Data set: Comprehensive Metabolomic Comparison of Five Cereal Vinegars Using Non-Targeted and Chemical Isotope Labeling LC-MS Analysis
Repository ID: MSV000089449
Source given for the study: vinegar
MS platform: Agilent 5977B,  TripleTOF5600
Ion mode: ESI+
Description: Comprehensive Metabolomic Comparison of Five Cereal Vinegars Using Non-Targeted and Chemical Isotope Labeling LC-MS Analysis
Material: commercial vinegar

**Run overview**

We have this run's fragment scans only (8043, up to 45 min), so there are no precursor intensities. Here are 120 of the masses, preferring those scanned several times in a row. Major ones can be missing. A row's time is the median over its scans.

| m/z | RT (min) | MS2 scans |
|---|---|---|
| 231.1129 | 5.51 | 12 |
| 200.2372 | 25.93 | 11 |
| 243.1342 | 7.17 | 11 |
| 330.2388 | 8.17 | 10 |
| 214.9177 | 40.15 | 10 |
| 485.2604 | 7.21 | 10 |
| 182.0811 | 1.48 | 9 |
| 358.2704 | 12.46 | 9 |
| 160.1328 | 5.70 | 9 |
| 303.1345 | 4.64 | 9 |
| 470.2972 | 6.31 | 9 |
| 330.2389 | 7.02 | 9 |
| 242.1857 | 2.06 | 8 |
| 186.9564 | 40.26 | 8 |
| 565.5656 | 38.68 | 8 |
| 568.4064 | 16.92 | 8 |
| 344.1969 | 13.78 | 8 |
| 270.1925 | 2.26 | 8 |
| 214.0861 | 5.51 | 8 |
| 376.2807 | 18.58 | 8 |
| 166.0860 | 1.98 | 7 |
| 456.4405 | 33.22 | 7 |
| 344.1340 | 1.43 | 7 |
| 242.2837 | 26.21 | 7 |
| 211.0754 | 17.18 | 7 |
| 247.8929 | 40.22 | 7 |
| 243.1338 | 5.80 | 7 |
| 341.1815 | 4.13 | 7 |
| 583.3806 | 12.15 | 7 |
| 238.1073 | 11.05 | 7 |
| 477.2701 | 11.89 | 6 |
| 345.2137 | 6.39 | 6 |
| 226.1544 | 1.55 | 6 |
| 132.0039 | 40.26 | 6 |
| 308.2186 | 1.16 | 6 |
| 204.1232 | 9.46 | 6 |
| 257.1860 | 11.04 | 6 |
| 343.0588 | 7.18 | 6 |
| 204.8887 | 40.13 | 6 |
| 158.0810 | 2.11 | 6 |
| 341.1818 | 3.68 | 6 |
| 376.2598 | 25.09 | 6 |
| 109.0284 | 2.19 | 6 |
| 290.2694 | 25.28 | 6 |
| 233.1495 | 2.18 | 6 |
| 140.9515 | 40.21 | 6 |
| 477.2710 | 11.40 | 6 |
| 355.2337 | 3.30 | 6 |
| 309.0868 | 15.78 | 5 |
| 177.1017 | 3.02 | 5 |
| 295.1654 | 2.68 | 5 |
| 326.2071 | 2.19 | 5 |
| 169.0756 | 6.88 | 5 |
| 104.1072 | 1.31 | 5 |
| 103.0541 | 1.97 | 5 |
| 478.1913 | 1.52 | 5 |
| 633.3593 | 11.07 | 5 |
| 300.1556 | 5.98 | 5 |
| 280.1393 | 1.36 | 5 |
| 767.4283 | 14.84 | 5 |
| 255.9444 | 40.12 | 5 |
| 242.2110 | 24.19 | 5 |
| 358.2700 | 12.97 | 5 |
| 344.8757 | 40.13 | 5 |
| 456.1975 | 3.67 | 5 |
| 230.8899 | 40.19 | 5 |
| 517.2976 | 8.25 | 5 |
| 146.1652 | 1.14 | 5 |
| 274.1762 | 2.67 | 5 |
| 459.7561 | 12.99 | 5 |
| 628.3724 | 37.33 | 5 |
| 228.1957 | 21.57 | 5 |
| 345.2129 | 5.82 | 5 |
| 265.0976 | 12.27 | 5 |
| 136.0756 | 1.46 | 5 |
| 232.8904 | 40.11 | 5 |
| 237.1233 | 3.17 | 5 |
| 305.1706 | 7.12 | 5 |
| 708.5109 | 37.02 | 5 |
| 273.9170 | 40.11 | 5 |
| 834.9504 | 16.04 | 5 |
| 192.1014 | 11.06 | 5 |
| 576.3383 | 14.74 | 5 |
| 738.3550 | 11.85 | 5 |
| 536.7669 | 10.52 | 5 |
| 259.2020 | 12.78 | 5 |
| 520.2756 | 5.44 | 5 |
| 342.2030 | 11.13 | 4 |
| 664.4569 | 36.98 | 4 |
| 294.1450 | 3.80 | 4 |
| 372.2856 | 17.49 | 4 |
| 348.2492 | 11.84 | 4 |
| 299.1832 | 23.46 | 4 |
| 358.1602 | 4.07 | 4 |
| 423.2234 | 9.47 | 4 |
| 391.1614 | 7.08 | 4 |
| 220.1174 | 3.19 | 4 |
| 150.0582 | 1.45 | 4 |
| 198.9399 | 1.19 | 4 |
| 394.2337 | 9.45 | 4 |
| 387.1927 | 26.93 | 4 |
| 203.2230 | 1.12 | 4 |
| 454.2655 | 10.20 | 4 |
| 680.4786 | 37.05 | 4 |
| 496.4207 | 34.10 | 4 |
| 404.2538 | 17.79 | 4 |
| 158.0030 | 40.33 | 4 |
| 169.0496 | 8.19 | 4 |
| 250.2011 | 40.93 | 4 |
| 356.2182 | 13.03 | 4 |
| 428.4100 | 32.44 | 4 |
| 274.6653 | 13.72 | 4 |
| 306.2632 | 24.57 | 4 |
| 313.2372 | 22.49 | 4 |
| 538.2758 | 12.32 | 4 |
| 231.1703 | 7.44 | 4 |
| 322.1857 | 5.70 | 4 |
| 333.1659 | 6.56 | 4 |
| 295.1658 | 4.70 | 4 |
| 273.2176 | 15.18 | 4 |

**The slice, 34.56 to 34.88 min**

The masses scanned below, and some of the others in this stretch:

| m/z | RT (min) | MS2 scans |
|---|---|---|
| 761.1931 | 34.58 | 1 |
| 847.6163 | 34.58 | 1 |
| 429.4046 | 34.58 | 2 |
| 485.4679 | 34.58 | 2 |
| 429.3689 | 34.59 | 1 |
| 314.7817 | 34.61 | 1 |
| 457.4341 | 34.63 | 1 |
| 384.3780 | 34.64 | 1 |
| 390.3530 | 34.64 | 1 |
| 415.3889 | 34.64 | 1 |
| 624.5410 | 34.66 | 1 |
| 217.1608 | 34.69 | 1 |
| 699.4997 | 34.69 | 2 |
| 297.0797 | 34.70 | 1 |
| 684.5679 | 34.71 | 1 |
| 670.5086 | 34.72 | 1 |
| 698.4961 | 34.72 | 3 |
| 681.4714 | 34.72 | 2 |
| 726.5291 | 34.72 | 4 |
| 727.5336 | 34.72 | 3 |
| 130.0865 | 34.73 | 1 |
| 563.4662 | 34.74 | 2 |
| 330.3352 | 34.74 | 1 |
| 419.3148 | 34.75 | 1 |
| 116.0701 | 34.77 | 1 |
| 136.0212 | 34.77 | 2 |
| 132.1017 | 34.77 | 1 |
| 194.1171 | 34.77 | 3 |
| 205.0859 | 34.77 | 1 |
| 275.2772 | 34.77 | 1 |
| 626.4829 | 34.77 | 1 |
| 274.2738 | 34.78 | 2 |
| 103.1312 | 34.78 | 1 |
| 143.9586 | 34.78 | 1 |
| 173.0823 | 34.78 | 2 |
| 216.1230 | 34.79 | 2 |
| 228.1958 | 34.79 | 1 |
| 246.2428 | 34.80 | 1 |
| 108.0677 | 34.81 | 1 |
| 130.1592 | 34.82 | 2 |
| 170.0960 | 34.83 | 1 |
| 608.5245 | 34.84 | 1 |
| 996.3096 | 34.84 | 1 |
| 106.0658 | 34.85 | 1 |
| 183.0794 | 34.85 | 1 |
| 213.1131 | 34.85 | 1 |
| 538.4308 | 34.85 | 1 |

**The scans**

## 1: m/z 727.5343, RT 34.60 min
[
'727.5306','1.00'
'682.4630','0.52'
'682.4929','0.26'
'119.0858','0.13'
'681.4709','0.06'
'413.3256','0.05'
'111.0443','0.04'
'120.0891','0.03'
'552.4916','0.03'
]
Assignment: By mass alone: 119.0858 C9H11+, 111.0443 C6H7O2+.

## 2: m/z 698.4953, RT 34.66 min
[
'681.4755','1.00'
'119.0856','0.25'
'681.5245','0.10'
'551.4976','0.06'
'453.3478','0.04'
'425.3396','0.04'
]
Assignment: Best ion formula, uncertain: C42H68NO7+.
Fragment ions: 119.0856 C9H11+; 681.4755 C42H65O7+ (loss of NH3)
Chance of each structure for C42H64O7 [M+NH4]+: 14% CCCCCCCCCCCCCCCCCC(=O)OCC(O)C1OC(c2ccc(C)c(C)c2)OC2COC(c3ccc(C)c(C)c3)OC21; 86% none of these

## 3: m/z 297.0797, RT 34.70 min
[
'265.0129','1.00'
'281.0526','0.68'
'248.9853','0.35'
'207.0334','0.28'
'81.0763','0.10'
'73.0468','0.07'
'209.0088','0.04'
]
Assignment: Reads as siloxane background ion.

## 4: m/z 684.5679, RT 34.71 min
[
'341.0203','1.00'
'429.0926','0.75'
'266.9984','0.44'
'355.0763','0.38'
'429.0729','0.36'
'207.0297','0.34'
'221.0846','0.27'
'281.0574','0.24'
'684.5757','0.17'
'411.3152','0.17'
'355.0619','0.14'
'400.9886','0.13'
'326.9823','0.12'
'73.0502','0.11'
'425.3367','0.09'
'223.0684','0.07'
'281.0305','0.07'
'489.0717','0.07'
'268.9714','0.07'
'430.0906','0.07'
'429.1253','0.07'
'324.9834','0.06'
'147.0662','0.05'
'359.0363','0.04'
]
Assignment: Reads as siloxane background ion.

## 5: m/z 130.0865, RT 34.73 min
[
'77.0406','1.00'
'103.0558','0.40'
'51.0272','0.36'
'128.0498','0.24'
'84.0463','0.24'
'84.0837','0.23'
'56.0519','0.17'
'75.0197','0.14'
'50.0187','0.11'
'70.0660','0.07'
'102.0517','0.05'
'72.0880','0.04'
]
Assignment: Best ion formula, uncertain: C6H12NO2+. The call may need more than this one scan.

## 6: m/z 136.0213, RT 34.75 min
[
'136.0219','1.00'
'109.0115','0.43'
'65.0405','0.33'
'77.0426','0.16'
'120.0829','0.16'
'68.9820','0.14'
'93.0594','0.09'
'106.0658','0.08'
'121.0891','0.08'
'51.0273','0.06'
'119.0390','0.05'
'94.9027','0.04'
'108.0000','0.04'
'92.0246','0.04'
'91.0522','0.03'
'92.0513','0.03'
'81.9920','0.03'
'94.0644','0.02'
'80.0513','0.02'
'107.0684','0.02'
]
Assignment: Composition C7H6NS+; not identified further. This scan alone may not settle the call.

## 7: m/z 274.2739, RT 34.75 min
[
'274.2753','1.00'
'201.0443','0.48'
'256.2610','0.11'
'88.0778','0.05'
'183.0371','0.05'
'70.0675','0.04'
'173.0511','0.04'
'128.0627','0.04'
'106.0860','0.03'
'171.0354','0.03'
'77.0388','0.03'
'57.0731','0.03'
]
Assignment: Best ion formula, uncertain: C16H36NO2+. The call may need more than this one scan.

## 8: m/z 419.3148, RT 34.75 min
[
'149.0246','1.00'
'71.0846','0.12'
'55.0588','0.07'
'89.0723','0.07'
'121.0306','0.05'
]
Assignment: Likely formula C26H42O4 ([M+H]+, ion C26H43O4+).

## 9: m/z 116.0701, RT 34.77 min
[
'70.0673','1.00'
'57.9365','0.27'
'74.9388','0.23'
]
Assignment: Best ion formula, uncertain: C5H10NO2+. The call may need more than this one scan.

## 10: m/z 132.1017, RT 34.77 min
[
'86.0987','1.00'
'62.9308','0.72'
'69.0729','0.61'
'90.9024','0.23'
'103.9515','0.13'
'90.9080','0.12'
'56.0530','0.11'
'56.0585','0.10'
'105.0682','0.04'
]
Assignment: Best ion formula, uncertain: C6H14NO2+. Another ion of the same compound would help confirm this. Some main peaks are unassigned, so the spectrum may be mixed.

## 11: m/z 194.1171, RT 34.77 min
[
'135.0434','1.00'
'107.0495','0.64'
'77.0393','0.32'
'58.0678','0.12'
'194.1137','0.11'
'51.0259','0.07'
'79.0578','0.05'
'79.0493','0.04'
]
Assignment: Composition C11H16NO2+; not identified further.
Fragment ions: 77.0393 C6H5+ (loss of C5H11NO2); 107.0495 C7H7O+ (loss of C4H9NO); 135.0434 C8H7O2+ (loss of C3H9N)

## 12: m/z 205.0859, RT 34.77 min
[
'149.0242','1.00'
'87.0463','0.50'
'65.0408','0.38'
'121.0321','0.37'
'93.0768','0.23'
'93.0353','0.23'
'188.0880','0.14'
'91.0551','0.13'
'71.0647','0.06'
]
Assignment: Composition C12H13O3+; not identified further. Some main peaks are unassigned, so the spectrum may be mixed.

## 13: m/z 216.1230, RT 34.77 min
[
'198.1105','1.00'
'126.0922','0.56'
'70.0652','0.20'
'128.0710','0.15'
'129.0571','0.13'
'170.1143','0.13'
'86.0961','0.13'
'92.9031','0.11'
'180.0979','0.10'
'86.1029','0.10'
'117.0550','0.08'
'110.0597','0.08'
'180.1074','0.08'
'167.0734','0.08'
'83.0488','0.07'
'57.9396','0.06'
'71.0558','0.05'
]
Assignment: Losses from the precursor: C6H10O4 to 70.0652. By mass alone: 128.0710 C6H10NO2+, 126.0922 C7H12NO+, 117.0550 C5H9O3+, 86.0961 C5H12N+, 70.0652 C4H8N+. Commonly read as 70.0652 (proline immonium), though other structures fit.

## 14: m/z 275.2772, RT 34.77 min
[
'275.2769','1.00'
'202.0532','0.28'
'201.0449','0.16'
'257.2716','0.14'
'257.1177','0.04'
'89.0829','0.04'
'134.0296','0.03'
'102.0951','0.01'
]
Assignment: Composition C16H36NO2+; not identified further. The selected precursor is its M+1 isotope peak.

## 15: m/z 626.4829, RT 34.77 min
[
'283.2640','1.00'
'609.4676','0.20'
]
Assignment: Best ion formula, uncertain: C32H68NO10+.
Fragment ions: 283.2640 C18H35O2+

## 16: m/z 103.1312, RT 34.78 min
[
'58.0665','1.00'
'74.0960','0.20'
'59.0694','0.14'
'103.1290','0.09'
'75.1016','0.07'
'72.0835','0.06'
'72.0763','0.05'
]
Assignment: Best ion formula, uncertain: C6H16N+. The selected precursor is its M+1 isotope peak.

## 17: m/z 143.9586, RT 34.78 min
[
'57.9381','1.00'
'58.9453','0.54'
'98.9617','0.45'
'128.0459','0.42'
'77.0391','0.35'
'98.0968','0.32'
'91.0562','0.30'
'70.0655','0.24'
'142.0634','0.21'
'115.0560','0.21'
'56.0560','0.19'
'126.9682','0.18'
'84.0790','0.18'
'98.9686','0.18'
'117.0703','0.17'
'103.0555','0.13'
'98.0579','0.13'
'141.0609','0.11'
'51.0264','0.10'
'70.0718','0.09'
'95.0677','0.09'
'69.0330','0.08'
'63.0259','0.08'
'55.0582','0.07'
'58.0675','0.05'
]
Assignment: No annotation.

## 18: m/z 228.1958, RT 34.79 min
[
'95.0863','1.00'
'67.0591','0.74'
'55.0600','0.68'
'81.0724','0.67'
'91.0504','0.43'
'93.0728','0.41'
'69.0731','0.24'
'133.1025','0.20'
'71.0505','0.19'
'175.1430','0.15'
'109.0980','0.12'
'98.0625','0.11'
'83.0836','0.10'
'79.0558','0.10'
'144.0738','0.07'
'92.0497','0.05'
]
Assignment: Composition C13H26NO2+; not identified further. This scan alone may not settle the call. Some main peaks are unassigned, so the spectrum may be mixed.

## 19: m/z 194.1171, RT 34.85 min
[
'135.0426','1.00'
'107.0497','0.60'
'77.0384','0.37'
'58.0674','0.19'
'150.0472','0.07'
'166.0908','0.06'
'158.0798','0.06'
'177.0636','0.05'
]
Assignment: Best ion formula, uncertain: C11H16NO2+. The call may need more than this one scan.

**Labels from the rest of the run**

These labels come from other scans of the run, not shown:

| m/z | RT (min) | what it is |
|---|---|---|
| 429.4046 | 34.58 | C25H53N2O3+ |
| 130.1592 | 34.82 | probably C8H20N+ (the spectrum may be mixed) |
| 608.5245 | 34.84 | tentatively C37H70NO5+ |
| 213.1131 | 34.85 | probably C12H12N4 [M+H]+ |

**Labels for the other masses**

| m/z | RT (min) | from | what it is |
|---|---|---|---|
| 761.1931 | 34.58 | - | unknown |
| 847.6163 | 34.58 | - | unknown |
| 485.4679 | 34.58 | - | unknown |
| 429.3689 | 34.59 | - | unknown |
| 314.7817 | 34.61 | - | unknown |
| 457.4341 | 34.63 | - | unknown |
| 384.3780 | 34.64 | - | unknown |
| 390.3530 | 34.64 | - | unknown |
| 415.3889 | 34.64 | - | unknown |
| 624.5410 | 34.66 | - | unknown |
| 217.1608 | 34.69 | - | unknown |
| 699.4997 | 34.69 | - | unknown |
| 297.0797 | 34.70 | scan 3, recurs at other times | probably a siloxane background ion (perhaps background, or a peak's tail) |
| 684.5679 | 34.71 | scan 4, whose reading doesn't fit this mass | unknown |
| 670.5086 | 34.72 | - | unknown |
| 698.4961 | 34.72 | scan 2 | tentatively C42H68NO7+ |
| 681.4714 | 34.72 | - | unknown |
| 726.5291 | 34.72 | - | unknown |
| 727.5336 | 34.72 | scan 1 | unknown |
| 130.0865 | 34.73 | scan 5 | tentatively C6H12NO2+ |
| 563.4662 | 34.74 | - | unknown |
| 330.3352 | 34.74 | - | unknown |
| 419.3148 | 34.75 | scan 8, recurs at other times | probably C26H42O4 [M+H]+ (perhaps background, or a peak's tail) |
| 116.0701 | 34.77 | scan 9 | tentatively C5H10NO2+ |
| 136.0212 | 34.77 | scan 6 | probably C7H6NS+ |
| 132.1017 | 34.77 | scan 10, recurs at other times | tentatively C6H14NO2+ (the spectrum may be mixed) (perhaps background, or a peak's tail) |
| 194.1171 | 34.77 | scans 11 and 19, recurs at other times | C11H16NO2+ (perhaps background, or a peak's tail) |
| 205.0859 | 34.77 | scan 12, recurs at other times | probably C12H13O3+ (the spectrum may be mixed) (perhaps background, or a peak's tail) |
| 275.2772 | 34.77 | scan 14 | perhaps an isotope peak of C16H36NO2+ |
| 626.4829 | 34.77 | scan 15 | tentatively C32H68NO10+ |
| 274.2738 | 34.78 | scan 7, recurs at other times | tentatively C16H36NO2+ (perhaps background, or a peak's tail) |
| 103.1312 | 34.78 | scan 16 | perhaps an isotope peak of C6H16N+ |
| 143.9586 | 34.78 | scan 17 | unknown |
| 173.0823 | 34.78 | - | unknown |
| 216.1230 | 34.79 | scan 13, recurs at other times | unknown (perhaps background, or a peak's tail) |
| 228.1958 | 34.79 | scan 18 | probably C13H26NO2+ (the spectrum may be mixed) |
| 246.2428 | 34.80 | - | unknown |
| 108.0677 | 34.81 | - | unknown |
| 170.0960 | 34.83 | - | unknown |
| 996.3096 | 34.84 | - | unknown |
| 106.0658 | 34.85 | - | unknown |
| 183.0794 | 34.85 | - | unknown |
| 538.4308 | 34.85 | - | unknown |